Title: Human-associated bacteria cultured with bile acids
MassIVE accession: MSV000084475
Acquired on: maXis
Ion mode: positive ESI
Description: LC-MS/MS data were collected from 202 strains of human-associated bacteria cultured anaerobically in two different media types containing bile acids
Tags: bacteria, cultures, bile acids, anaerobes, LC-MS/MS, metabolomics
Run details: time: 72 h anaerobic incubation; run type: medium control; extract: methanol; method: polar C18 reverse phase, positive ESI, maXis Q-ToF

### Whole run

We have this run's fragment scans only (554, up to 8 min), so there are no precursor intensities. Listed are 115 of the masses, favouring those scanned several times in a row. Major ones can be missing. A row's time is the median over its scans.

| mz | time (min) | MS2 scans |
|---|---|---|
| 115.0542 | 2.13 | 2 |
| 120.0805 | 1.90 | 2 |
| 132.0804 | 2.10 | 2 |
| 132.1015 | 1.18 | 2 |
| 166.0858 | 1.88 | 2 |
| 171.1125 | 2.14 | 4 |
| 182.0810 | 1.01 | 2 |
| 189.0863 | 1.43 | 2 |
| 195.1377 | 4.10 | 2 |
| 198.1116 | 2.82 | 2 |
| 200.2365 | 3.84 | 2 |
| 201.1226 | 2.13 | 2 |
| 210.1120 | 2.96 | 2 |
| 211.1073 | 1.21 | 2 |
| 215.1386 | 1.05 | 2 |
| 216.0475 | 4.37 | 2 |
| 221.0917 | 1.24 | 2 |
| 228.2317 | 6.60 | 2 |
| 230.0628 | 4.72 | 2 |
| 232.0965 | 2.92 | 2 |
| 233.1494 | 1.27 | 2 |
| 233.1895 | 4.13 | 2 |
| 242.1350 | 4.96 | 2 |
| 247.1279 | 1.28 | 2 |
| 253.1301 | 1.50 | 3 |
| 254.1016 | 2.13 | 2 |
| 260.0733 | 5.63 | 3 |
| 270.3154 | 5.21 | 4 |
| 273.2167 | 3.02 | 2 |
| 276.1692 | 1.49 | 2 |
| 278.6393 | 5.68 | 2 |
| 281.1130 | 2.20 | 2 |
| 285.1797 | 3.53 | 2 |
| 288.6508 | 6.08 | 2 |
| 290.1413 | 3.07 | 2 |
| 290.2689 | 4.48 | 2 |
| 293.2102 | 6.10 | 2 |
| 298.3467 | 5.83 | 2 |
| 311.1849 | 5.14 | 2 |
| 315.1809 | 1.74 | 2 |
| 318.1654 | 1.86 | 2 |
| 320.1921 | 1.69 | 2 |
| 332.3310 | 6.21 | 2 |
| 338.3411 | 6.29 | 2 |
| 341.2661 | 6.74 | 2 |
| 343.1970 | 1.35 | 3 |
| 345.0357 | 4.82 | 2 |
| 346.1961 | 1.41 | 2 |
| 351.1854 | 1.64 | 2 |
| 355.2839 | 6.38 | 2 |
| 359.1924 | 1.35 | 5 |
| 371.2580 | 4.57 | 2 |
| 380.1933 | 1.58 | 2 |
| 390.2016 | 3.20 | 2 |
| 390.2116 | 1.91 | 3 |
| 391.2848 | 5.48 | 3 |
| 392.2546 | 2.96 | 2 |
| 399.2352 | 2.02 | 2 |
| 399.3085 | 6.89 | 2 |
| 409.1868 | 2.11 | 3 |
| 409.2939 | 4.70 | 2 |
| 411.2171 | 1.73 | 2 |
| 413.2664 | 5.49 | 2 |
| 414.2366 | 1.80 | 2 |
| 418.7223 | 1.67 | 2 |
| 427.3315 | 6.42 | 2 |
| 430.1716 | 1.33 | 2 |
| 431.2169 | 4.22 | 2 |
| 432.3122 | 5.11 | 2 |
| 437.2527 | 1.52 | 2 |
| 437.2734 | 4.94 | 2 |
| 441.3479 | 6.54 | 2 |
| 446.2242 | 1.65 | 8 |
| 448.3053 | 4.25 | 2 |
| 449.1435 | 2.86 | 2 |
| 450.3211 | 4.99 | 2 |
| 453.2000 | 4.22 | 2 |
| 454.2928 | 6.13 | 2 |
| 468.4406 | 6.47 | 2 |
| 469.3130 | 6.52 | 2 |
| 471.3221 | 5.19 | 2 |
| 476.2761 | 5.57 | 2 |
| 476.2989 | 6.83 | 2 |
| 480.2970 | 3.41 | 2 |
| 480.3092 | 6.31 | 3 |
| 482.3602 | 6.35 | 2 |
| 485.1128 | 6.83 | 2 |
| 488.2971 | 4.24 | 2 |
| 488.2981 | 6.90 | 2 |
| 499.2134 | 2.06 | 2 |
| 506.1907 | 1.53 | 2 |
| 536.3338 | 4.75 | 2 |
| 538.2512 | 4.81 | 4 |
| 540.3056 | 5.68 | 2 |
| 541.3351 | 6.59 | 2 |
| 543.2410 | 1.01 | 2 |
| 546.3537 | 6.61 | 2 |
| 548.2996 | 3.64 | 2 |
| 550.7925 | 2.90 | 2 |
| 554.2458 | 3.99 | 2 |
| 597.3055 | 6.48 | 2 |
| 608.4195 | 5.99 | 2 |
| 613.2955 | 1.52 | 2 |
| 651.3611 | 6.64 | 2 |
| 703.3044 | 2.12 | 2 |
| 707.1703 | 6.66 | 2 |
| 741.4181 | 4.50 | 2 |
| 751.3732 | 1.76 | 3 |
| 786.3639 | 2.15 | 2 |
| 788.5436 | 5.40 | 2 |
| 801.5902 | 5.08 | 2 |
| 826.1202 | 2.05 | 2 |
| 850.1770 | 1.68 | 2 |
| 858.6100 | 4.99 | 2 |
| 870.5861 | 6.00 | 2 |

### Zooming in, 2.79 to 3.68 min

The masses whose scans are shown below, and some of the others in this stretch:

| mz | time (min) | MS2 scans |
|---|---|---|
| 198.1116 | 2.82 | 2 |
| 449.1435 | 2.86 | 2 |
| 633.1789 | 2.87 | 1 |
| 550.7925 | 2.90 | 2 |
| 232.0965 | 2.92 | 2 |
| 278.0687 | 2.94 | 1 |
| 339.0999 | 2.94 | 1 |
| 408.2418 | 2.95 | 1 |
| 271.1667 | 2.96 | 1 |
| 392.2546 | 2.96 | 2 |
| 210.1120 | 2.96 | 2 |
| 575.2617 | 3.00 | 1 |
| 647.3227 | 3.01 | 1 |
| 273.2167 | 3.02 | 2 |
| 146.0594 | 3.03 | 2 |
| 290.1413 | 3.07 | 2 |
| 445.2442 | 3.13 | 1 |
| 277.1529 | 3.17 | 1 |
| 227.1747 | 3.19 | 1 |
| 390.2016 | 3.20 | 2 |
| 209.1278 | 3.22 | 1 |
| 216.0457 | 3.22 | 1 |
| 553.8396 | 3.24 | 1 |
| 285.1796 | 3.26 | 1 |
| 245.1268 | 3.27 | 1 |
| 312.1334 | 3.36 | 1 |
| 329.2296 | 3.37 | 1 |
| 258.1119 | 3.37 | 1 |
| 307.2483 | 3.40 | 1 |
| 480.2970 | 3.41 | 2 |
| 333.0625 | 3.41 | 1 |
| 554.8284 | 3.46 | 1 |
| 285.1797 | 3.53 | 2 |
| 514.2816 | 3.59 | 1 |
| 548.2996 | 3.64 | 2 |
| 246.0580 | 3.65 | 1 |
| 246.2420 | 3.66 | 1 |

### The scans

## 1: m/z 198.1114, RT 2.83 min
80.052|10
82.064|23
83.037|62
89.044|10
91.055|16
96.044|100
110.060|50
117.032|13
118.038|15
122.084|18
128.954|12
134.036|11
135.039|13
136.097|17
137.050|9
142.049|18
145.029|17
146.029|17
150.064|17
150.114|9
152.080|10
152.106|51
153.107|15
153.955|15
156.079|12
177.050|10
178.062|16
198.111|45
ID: Ion formula probably C10H16NO3+. This scan alone may not settle the call. (p = 0.84).
Chance of each structure for C10H15NO3 [M+H]+:
- 2-(furan-2-ylamino)-4-methylpentanoic acid, CC(C)CC(Nc1ccco1)C(=O)O: 0.11
- 1,3-octadienoylglycine, CCCCC=CC(C=O)=NCC(=O)O: 0.07
- 1,6-octadienoylglycine, CC=CCCCC(C=O)=NCC(=O)O: 0.04
- none of these: 0.78
Peaks:
- 198.111 = precursor
- 152.106 = C9H14NO+ loss of CH2O2
- 142.049 = C6H8NO3+ loss of C4H8
- 134.036 = C8H6O2+•
- 117.032 = C8H5O+
- 110.060 = C6H8NO+ loss of C4H8O2
- 96.044 = C5H6NO+

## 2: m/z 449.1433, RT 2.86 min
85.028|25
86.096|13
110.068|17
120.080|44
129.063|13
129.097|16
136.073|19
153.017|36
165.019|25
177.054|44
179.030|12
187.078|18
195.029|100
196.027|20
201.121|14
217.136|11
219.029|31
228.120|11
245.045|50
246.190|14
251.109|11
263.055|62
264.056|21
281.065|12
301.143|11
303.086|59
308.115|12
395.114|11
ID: Neutral losses: C6H10O4 to 303.086. Low-mass fragments fit 120.080 C8H10N+, 86.096 C5H12N+, 85.028 C4H5O2+. Often a marker: 120.080 (phenylalanine immonium); isomers are possible.

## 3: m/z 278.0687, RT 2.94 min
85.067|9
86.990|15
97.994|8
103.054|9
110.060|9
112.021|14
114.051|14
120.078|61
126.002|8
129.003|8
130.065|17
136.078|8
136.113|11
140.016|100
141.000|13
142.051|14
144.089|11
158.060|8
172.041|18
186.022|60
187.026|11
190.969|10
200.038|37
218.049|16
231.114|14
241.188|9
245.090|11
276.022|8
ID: Candidate ion formulas, none certain: C10H16NO6S+ 0.30. Low-mass fragments fit 130.065 C9H8N+, 110.060 C6H8NO+, 103.054 C8H7+. Often a marker: 130.065 (indole methylene); isomers are possible.

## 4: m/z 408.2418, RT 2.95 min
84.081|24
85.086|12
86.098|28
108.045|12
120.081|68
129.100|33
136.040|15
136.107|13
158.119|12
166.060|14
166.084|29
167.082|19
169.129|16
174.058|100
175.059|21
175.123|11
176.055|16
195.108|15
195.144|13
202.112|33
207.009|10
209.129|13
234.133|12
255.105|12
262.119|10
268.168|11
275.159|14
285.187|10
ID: Low-mass fragments fit 108.045 C6H6NO+, 84.081 C5H10N+. Often a marker: 84.081 (lysine or pipecolate immonium); isomers are possible.

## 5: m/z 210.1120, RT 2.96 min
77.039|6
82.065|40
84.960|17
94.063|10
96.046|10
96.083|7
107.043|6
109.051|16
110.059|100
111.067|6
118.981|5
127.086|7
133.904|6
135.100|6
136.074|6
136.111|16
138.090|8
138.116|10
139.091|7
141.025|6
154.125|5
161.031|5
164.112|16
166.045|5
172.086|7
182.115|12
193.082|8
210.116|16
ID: Ion C11H16NO3+, likely [M+H]+ of C11H15NO3; structure open. (p = 0.90).
Chance of each structure for C11H15NO3 [M+H]+:
- p-Lactophenetide, CCOc1ccc(NC(=O)C(C)O)cc1: 0.27
- none of these: 0.73
Peaks:
- 138.090 = C8H12NO+ loss of C3H4O2
- 136.111 = C9H14N+ loss of C2H2O3
- 110.059 = C6H8NO+
- 82.065 = C5H8N+
- 77.039 = C6H5+

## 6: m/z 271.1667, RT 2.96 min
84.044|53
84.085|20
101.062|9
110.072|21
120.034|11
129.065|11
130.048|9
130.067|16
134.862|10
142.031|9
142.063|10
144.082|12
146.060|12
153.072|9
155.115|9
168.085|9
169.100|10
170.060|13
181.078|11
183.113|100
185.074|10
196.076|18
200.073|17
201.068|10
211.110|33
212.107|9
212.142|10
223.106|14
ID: Low-mass fragments fit 169.100 C13H13+, 84.044 C4H6NO+. Often a marker: 84.044 (glutamate or glutamine fragment); isomers are possible.

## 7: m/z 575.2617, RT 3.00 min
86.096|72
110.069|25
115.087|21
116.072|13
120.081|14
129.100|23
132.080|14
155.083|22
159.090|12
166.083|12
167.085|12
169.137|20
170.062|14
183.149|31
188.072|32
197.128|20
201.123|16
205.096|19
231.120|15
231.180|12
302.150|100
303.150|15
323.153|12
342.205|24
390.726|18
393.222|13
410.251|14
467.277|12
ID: Low-mass fragments fit 132.080 C9H10N+, 120.081 C8H10N+, 86.096 C5H12N+. Often a marker: 86.096 (leucine or isoleucine immonium); isomers are possible.

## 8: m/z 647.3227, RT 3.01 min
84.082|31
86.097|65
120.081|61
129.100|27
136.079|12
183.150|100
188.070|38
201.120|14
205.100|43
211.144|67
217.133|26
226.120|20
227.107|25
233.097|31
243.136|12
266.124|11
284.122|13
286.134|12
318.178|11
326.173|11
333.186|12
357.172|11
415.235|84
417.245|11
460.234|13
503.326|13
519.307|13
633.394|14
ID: Ion C31H47N6O7S+, likely [M+H]+ of C31H46N6O7S; structure open. This scan alone may not settle the call. (p = 0.88).
Peaks:
- 460.234 = C22H38NO7S+
- 357.172 = C18H29O5S+
- 243.136 = C12H15N6+
- 233.097 = C12H15N3S+•
- 217.133 = C13H17N2O+
- 211.144 = C11H19N2O2+
- 188.070 = C11H10NO2+
- 183.150 = C10H19N2O+
- 136.079 = C5H14NOS+
- 120.081 = C8H10N+
- 86.097 = C5H12N+

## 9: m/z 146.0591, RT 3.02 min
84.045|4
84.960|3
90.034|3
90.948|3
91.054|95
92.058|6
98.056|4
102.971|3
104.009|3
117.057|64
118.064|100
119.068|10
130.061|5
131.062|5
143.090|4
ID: Composition C9H8NO+; not identified further. (p = 1.00).
Peaks:
- 118.064 = C8H8N+ loss of CO
- 117.057 = C8H7N+•
- 91.054 = C7H7+ loss of C2HNO

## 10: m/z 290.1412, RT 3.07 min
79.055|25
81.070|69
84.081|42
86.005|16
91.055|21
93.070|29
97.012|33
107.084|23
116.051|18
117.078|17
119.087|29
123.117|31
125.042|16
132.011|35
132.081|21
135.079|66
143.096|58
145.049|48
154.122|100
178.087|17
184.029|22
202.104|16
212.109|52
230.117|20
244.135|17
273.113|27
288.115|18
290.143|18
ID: Neutral losses: NH3 to 273.113, CH2O2 to 244.135. Low-mass fragments fit 154.122 C9H16NO+, 145.049 C6H9O4+, 132.081 C9H10N+, 123.117 C9H15+, 93.070 C7H9+, 91.055 C7H7+, 84.081 C5H10N+, 81.070 C6H9+. Often a marker: 91.055 (benzyl or tropylium), 84.081 (lysine or pipecolate immonium); isomers are possible.

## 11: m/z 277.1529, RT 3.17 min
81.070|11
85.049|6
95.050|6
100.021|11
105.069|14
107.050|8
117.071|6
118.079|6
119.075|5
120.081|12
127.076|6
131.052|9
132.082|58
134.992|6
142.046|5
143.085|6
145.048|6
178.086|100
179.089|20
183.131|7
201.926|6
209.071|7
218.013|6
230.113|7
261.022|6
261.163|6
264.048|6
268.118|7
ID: Low-mass fragments fit 143.085 C11H11+, 127.076 C7H11O2+, 120.081 C8H10N+, 105.069 C8H9+, 95.050 C6H7O+, 81.070 C6H9+.

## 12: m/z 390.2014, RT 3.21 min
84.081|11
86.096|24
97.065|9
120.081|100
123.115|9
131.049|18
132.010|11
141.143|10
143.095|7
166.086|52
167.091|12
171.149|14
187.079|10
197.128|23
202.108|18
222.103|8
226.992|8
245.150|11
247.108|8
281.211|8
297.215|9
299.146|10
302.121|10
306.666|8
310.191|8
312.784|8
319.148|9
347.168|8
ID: Ion formula probably C20H28N3O5+. (p = 0.50).
Peaks:
- 310.191 = C19H24N3O+ loss of CH4O4
- 247.108 = C13H15N2O3+
- 245.150 = C11H21N2O4+
- 197.128 = C10H17N2O2+
- 171.149 = C9H19N2O+
- 166.086 = C9H12NO2+
- 131.049 = C9H7O+
- 120.081 = C8H10N+
- 97.065 = C6H9O+
- 86.096 = C5H12N+
- 84.081 = C5H10N+

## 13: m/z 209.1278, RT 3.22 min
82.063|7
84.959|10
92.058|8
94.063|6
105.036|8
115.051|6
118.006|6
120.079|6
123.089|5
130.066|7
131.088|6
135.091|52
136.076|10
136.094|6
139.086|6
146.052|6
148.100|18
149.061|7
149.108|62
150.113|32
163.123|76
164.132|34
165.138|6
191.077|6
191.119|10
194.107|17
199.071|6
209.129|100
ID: Composition C11H17N2O2+; not identified further. This scan alone may not settle the call.

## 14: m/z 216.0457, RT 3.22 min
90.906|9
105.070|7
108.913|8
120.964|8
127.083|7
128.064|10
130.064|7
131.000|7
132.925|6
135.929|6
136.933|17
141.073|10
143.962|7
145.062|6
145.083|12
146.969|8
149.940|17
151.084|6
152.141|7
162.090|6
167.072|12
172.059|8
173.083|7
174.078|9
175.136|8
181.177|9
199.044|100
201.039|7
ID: Low-mass fragments fit 130.064 C9H8N+.

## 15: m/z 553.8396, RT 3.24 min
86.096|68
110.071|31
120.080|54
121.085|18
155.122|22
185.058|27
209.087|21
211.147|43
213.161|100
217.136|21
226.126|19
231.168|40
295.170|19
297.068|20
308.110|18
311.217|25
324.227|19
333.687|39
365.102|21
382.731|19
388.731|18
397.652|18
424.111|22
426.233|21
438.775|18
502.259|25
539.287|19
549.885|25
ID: Low-mass fragments fit 120.080 C8H10N+, 110.071 C5H8N3+, 86.096 C5H12N+. Often a marker: 120.080 (phenylalanine immonium), 110.071 (histidine immonium), 86.096 (leucine or isoleucine immonium); isomers are possible.

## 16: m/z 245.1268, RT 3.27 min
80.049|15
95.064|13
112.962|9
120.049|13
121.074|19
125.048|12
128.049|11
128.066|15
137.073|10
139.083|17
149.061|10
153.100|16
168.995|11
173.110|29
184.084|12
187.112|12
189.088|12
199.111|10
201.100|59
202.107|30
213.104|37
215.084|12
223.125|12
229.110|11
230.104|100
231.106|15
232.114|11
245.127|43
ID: Low-mass fragments fit 128.049 C9H6N+, 80.049 C5H6N+.

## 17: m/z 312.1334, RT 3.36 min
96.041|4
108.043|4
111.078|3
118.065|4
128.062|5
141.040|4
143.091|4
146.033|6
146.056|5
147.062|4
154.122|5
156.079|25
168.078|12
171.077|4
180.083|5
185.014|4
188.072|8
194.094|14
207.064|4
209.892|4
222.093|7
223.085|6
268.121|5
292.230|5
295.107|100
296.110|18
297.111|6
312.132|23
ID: Composition C17H18N3O3+; not identified further. (p = 0.99).
Peaks:
- 312.132 = precursor
- 295.107 = C17H15N2O3+ loss of NH3
- 194.094 = C11H14O3+•
- 168.078 = C9H12O3+•
- 146.056 = C4H8N3O3+
- 118.065 = C8H8N+
- 108.043 = C6H6NO+

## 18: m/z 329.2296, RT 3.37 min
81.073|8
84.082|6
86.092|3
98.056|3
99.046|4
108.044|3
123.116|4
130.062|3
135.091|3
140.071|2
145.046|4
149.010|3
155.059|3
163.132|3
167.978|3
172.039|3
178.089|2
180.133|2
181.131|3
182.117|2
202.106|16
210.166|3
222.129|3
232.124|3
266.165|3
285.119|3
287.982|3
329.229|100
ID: Low-mass fragments fit 135.091 C8H11N2+, 123.116 C9H15+.

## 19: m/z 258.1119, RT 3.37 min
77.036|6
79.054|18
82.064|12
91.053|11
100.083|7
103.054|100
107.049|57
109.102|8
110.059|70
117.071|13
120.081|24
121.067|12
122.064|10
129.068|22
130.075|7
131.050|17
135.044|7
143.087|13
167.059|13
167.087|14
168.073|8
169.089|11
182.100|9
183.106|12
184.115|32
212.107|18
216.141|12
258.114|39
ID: Ion C15H16NO3+, likely [M+H]+ of C15H15NO3; structure open. (p = 0.72).
Chance of each structure for C15H15NO3 [M+H]+:
- 3-(3-methyl-2-oxo-1-pyridinyl)-2-phenylpropanoic acid, Cc1cccn(CC(C(=O)O)c2ccccc2)c1=O: 0.10
- none of these: 0.90
Peaks:
- 258.114 = precursor
- 212.107 = C14H14NO+ loss of CH2O2
- 169.089 = C12H11N+•
- 135.044 = C8H7O2+
- 120.081 = C8H10N+
- 110.059 = C6H8NO+
- 107.049 = C7H7O+
- 103.054 = C8H7+
- 82.064 = C5H8N+
- 79.054 = C6H7+

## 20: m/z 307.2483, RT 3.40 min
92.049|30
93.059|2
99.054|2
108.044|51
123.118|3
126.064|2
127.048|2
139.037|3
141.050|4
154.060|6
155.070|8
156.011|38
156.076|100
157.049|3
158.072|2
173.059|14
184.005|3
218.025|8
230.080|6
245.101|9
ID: Low-mass fragments fit 108.044 C6H6NO+, 92.049 C6H6N+.

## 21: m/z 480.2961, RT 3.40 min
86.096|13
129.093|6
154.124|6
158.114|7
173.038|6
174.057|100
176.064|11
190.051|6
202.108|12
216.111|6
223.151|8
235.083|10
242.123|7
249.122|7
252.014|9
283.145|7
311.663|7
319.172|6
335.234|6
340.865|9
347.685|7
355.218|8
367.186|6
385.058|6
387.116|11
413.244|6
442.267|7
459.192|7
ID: Low-mass fragments fit 86.096 C5H12N+.

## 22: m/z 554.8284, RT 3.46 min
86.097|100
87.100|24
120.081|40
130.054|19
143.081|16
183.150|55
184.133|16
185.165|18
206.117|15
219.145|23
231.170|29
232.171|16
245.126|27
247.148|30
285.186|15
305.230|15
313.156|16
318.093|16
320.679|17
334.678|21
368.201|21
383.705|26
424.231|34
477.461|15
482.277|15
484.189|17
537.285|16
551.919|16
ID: Low-mass fragments fit 143.081 C6H11N2O2+, 120.081 C8H10N+. Often a marker: 120.081 (phenylalanine immonium); isomers are possible.

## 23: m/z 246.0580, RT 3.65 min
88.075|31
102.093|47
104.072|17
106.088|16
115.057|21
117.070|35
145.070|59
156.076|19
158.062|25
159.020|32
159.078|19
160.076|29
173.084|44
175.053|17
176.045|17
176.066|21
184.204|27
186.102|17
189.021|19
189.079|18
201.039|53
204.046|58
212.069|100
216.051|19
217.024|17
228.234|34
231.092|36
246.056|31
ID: Ion formula probably C13H12NO2S+. This scan alone may not settle the call.

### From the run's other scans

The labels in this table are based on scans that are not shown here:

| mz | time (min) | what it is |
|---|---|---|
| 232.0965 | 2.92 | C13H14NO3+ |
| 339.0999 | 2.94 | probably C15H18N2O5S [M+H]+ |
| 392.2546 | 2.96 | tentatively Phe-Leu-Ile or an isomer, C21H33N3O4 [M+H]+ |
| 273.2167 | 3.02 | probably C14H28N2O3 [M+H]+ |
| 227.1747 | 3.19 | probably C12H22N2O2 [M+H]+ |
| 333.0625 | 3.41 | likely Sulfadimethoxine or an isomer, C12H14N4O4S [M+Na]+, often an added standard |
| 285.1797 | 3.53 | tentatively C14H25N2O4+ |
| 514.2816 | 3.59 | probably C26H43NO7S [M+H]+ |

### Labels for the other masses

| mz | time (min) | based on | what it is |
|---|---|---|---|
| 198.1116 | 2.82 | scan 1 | tentatively C10H16NO3+ |
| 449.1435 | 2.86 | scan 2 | not assigned |
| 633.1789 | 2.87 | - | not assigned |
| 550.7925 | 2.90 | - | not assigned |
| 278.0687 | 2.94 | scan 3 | not assigned |
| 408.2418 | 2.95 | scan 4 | not assigned |
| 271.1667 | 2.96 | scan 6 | not assigned |
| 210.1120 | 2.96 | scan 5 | probably C11H15NO3 [M+H]+ |
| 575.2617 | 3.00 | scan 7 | not assigned |
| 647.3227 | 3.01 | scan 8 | probably C31H46N6O7S [M+H]+ |
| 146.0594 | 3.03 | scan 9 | C9H8NO+ |
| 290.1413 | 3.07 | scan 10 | not assigned |
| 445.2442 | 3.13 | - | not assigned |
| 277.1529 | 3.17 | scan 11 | not assigned |
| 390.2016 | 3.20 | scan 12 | tentatively C20H28N3O5+ |
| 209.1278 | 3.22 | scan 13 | probably C11H17N2O2+ |
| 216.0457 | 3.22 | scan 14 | not assigned |
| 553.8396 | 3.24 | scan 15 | not assigned |
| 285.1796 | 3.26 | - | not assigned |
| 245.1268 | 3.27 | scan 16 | not assigned |
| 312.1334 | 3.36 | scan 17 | C17H18N3O3+ |
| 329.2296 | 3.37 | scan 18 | not assigned |
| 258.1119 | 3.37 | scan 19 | probably C15H15NO3 [M+H]+ |
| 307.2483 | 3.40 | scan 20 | not assigned |
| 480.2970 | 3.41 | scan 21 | not assigned |
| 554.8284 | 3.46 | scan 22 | not assigned |
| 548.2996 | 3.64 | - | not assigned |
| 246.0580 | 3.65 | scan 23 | tentatively C13H12NO2S+ |
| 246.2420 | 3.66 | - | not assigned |